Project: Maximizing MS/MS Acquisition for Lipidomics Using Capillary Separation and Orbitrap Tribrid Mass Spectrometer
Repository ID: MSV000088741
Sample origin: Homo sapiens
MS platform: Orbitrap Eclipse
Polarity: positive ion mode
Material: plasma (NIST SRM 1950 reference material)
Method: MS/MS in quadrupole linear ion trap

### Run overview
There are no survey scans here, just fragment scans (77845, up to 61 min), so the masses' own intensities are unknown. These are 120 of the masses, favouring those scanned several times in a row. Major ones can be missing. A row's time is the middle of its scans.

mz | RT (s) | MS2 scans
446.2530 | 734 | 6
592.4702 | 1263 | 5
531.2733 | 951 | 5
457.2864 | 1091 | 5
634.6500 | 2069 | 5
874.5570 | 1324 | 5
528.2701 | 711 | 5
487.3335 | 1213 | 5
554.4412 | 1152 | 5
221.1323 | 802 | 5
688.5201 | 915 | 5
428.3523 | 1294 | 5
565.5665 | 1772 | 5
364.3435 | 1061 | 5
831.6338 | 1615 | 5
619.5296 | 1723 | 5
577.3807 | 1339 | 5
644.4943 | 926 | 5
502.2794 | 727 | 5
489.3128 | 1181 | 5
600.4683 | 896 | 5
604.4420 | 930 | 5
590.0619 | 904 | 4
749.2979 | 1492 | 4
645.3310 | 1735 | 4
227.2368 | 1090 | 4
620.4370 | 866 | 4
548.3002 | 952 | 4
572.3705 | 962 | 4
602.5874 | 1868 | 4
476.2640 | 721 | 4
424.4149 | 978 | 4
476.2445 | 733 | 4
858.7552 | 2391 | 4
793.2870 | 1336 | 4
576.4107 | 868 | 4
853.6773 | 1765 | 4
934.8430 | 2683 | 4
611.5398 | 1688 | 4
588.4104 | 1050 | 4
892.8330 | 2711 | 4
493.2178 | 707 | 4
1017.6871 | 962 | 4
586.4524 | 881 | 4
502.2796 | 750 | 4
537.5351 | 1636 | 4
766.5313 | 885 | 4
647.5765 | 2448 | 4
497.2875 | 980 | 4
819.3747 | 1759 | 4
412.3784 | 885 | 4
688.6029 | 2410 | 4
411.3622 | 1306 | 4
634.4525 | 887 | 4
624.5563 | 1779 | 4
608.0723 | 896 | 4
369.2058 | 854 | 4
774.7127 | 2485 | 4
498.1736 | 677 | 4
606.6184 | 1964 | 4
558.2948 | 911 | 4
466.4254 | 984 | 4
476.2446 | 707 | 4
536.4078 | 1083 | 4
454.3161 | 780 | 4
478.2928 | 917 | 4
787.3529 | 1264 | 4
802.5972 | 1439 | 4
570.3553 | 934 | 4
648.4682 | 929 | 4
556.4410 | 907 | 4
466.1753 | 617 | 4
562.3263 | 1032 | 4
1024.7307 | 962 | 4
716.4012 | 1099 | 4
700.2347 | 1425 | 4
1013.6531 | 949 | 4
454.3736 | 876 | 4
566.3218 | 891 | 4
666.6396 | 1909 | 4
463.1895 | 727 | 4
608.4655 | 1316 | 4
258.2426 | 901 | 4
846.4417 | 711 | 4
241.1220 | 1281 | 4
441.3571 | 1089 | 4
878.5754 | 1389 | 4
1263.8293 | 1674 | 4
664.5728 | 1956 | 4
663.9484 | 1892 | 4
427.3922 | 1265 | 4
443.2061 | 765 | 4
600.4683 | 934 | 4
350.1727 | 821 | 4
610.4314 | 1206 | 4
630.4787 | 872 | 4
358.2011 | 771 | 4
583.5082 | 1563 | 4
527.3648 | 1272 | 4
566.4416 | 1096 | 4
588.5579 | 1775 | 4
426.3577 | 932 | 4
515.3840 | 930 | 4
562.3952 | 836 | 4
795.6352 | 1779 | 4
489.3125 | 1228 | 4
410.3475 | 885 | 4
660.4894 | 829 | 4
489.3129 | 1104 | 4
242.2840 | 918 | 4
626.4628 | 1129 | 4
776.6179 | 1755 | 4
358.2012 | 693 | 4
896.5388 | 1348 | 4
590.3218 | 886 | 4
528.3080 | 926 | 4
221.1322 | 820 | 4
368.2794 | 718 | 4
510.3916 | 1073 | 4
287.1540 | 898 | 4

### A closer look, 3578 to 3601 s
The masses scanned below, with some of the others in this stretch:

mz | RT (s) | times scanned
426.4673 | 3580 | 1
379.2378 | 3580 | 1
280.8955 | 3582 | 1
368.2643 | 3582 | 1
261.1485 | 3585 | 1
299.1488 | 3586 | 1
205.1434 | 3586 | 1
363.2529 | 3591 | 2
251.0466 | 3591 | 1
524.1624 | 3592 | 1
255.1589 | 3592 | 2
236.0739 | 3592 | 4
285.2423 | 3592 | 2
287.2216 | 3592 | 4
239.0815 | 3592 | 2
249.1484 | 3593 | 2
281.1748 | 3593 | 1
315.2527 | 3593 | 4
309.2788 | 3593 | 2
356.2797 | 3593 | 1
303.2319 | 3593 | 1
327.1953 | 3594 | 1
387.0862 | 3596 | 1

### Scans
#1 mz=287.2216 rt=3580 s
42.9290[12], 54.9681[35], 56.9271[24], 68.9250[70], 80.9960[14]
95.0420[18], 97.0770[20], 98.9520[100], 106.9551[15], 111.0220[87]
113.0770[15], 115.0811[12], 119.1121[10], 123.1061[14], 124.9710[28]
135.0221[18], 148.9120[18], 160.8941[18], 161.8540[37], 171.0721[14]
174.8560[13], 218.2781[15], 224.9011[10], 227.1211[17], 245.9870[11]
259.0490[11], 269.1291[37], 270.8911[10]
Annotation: Tentative composition C16H31O4+. Much of the strong signal is not assigned to this ion.

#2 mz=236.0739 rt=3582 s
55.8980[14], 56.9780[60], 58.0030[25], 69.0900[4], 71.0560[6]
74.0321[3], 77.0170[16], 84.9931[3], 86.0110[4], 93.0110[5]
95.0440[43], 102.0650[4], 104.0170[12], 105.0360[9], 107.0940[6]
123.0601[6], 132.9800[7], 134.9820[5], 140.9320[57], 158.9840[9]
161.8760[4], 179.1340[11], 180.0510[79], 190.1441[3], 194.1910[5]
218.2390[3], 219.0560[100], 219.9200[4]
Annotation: Tentative composition C12H14NO2S+. A better scan would help confirm this. Much of the strong signal is not assigned to this ion.

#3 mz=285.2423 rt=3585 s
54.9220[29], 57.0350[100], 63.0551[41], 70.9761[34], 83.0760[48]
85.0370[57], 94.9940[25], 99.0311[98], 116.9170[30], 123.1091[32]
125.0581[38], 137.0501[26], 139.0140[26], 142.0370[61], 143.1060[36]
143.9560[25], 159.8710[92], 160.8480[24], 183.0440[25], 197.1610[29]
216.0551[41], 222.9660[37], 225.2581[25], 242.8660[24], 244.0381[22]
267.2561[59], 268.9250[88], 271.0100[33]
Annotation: Not annotated.

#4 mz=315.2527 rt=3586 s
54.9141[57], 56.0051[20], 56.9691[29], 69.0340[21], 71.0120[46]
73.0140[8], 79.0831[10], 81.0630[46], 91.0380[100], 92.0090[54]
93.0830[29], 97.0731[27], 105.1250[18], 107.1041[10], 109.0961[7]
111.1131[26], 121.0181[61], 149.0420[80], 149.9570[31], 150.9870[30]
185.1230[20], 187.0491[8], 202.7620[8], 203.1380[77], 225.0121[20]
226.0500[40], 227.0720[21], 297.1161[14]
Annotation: Peaks explained: 91.0380 C3H7O3+, 71.0120 C3H3O2+, 69.0340 C4H5O+. Tentative composition C18H35O4+. Much of the strong signal is not assigned to this ion.

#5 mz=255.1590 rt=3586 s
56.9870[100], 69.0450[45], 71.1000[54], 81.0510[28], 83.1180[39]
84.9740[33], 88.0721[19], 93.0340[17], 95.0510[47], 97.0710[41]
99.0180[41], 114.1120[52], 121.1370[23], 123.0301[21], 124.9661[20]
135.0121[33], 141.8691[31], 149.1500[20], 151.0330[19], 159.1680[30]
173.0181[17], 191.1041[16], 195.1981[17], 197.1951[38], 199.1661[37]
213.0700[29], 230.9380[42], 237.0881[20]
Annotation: No confident match or formula.

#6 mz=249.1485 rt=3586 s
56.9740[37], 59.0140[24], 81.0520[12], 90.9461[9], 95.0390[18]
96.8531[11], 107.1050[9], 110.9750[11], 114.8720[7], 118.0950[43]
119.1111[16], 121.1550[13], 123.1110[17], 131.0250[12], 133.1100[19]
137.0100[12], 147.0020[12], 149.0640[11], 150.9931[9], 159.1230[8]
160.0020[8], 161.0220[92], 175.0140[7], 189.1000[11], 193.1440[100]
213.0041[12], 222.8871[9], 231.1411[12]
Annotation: Tentative composition C15H21O3+. Much of the strong signal is not assigned to this ion.

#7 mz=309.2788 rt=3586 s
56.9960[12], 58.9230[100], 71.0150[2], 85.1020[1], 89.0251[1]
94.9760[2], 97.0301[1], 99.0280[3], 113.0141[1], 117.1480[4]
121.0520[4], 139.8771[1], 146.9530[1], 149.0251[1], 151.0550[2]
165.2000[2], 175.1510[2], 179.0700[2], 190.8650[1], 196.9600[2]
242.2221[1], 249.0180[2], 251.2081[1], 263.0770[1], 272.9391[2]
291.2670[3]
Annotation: Tentative composition C20H37O2+. Much of the strong signal is not assigned to this ion.

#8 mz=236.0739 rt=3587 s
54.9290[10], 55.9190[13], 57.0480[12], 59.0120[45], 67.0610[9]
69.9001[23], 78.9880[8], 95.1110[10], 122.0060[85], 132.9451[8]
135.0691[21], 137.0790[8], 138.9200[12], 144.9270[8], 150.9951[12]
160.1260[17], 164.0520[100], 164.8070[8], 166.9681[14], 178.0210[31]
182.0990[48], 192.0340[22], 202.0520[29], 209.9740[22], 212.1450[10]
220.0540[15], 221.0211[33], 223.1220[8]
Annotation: Ion C12H14NO2S+, likely [M+H]+ of C12H13NO2S; structure open. Much of the strong signal is not assigned to this ion.

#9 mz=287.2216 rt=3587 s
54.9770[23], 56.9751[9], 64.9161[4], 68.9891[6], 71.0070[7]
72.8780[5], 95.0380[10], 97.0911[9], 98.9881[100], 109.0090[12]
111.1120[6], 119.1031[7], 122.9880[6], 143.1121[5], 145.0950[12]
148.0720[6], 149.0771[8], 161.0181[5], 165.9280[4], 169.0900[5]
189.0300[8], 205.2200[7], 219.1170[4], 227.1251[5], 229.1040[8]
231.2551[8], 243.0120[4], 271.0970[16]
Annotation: Tentative composition C16H31O4+. Much of the strong signal is not assigned to this ion.

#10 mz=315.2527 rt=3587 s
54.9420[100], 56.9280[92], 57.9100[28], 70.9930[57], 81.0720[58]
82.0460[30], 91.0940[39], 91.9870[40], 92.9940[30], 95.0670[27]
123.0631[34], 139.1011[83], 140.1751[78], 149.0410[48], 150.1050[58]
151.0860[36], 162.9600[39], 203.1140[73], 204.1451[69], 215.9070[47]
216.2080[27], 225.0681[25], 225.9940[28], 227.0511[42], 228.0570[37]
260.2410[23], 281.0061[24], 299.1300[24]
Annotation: Tentative composition C18H35O4+. A better scan would help confirm this. Much of the strong signal is not assigned to this ion.

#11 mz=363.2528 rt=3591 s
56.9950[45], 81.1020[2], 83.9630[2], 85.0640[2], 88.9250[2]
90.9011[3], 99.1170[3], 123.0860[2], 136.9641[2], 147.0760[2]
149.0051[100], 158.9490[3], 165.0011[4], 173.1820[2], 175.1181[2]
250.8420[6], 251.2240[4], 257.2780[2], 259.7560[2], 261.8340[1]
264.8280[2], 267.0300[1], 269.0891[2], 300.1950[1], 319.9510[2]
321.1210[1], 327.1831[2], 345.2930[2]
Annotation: Tentative composition C22H35O4+. Much of the strong signal is not assigned to this ion.

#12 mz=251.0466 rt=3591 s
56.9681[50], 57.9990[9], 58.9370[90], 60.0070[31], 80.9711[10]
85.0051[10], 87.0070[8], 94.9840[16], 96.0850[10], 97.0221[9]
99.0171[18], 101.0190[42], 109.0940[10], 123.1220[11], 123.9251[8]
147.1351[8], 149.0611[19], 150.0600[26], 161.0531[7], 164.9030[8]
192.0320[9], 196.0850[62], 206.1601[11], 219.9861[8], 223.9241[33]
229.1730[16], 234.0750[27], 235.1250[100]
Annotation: No annotation.

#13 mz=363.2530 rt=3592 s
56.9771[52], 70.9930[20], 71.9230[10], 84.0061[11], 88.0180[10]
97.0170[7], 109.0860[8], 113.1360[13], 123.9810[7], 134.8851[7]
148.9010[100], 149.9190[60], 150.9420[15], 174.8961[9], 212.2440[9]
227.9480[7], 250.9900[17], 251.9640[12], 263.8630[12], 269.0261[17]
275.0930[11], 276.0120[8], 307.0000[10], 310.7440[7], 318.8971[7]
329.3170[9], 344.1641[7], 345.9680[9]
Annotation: Tentative composition C22H35O4+. Much of the strong signal is not assigned to this ion.

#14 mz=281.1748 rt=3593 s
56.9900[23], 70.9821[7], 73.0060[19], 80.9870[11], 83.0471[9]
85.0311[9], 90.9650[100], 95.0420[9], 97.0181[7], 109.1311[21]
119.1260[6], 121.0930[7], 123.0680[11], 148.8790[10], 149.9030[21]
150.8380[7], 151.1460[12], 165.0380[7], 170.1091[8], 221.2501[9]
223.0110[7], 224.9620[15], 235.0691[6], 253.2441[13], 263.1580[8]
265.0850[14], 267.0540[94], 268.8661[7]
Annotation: Tentative composition C16H25O4+. Much of the strong signal is not assigned to this ion.

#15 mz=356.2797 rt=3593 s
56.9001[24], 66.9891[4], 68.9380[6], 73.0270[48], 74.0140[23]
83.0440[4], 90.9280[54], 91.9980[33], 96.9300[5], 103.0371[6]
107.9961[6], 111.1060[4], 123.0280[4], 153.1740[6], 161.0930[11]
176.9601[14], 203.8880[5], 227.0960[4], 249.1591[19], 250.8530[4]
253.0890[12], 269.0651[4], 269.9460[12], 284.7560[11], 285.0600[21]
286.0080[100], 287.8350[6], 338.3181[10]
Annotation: Tentative composition C20H38NO4+. Much of the strong signal is not assigned to this ion.

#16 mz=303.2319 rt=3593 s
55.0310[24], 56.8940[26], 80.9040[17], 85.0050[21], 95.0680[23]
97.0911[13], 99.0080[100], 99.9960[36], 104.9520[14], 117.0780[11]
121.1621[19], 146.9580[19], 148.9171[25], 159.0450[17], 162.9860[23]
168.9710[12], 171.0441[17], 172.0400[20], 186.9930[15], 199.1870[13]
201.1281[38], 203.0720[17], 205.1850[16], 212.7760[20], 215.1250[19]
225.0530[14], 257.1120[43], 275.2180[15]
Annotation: Tentative composition C20H31O2+. Much of the strong signal is not assigned to this ion.

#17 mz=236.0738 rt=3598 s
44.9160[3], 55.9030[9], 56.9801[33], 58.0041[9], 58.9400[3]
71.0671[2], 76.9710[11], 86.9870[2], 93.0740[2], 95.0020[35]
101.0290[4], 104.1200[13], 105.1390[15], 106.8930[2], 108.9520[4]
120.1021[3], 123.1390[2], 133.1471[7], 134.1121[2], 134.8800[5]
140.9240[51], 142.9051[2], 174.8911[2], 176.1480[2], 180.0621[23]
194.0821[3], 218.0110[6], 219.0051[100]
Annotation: Tentative composition C12H14NO2S+. A better scan would help confirm this. Much of the strong signal is not assigned to this ion.

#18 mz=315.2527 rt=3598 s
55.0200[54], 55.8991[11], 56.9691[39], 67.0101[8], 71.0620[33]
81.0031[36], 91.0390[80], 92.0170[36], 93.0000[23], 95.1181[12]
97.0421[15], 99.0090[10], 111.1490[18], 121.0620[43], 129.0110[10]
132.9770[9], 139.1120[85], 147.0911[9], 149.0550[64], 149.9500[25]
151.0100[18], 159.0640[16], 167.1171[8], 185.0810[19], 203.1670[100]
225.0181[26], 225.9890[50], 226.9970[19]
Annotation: Assigned ions: 159.0640 C7H11O4+, 139.1120 C9H15O+, 91.0390 C3H7O3+. Tentative composition C18H35O4+. Much of the strong signal is not assigned to this ion.

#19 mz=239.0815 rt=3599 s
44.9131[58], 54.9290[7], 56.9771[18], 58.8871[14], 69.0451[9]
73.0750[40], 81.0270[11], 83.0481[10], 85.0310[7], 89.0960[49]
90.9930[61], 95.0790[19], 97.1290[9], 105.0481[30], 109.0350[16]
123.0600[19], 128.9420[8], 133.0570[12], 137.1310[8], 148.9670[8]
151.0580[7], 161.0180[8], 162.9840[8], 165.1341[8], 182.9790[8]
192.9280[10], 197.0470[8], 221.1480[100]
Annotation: No annotation.

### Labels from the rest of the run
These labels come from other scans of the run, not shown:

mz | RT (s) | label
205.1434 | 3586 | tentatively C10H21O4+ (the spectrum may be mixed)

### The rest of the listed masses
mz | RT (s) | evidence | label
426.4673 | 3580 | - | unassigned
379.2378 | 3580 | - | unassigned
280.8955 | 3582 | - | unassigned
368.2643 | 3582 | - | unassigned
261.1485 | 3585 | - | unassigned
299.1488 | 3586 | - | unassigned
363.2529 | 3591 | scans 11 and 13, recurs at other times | tentatively C22H35O4+ (the spectrum may be mixed) (perhaps background, or a peak's tail)
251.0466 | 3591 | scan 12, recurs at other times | unassigned (perhaps background, or a peak's tail)
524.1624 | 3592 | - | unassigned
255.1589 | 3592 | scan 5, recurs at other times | unassigned (perhaps background, or a peak's tail)
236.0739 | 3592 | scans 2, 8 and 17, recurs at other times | probably C12H13NO2S [M+H]+ (the spectrum may be mixed) (perhaps background, or a peak's tail)
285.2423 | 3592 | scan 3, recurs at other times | unassigned (perhaps background, or a peak's tail)
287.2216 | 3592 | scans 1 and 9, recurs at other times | tentatively C16H31O4+ (the spectrum may be mixed) (perhaps background, or a peak's tail)
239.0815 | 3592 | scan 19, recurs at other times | unassigned (perhaps background, or a peak's tail)
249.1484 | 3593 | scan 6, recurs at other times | tentatively C15H21O3+ (the spectrum may be mixed) (perhaps background, or a peak's tail)
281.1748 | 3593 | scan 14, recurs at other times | tentatively C16H25O4+ (the spectrum may be mixed) (perhaps background, or a peak's tail)
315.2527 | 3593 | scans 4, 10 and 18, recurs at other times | tentatively C18H35O4+ (the spectrum may be mixed) (perhaps background, or a peak's tail)
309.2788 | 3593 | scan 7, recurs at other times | tentatively C20H37O2+ (the spectrum may be mixed) (perhaps background, or a peak's tail)
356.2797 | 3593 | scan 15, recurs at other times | tentatively C20H38NO4+ (the spectrum may be mixed) (perhaps background, or a peak's tail)
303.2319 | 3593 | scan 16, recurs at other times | tentatively C20H31O2+ (the spectrum may be mixed) (perhaps background, or a peak's tail)
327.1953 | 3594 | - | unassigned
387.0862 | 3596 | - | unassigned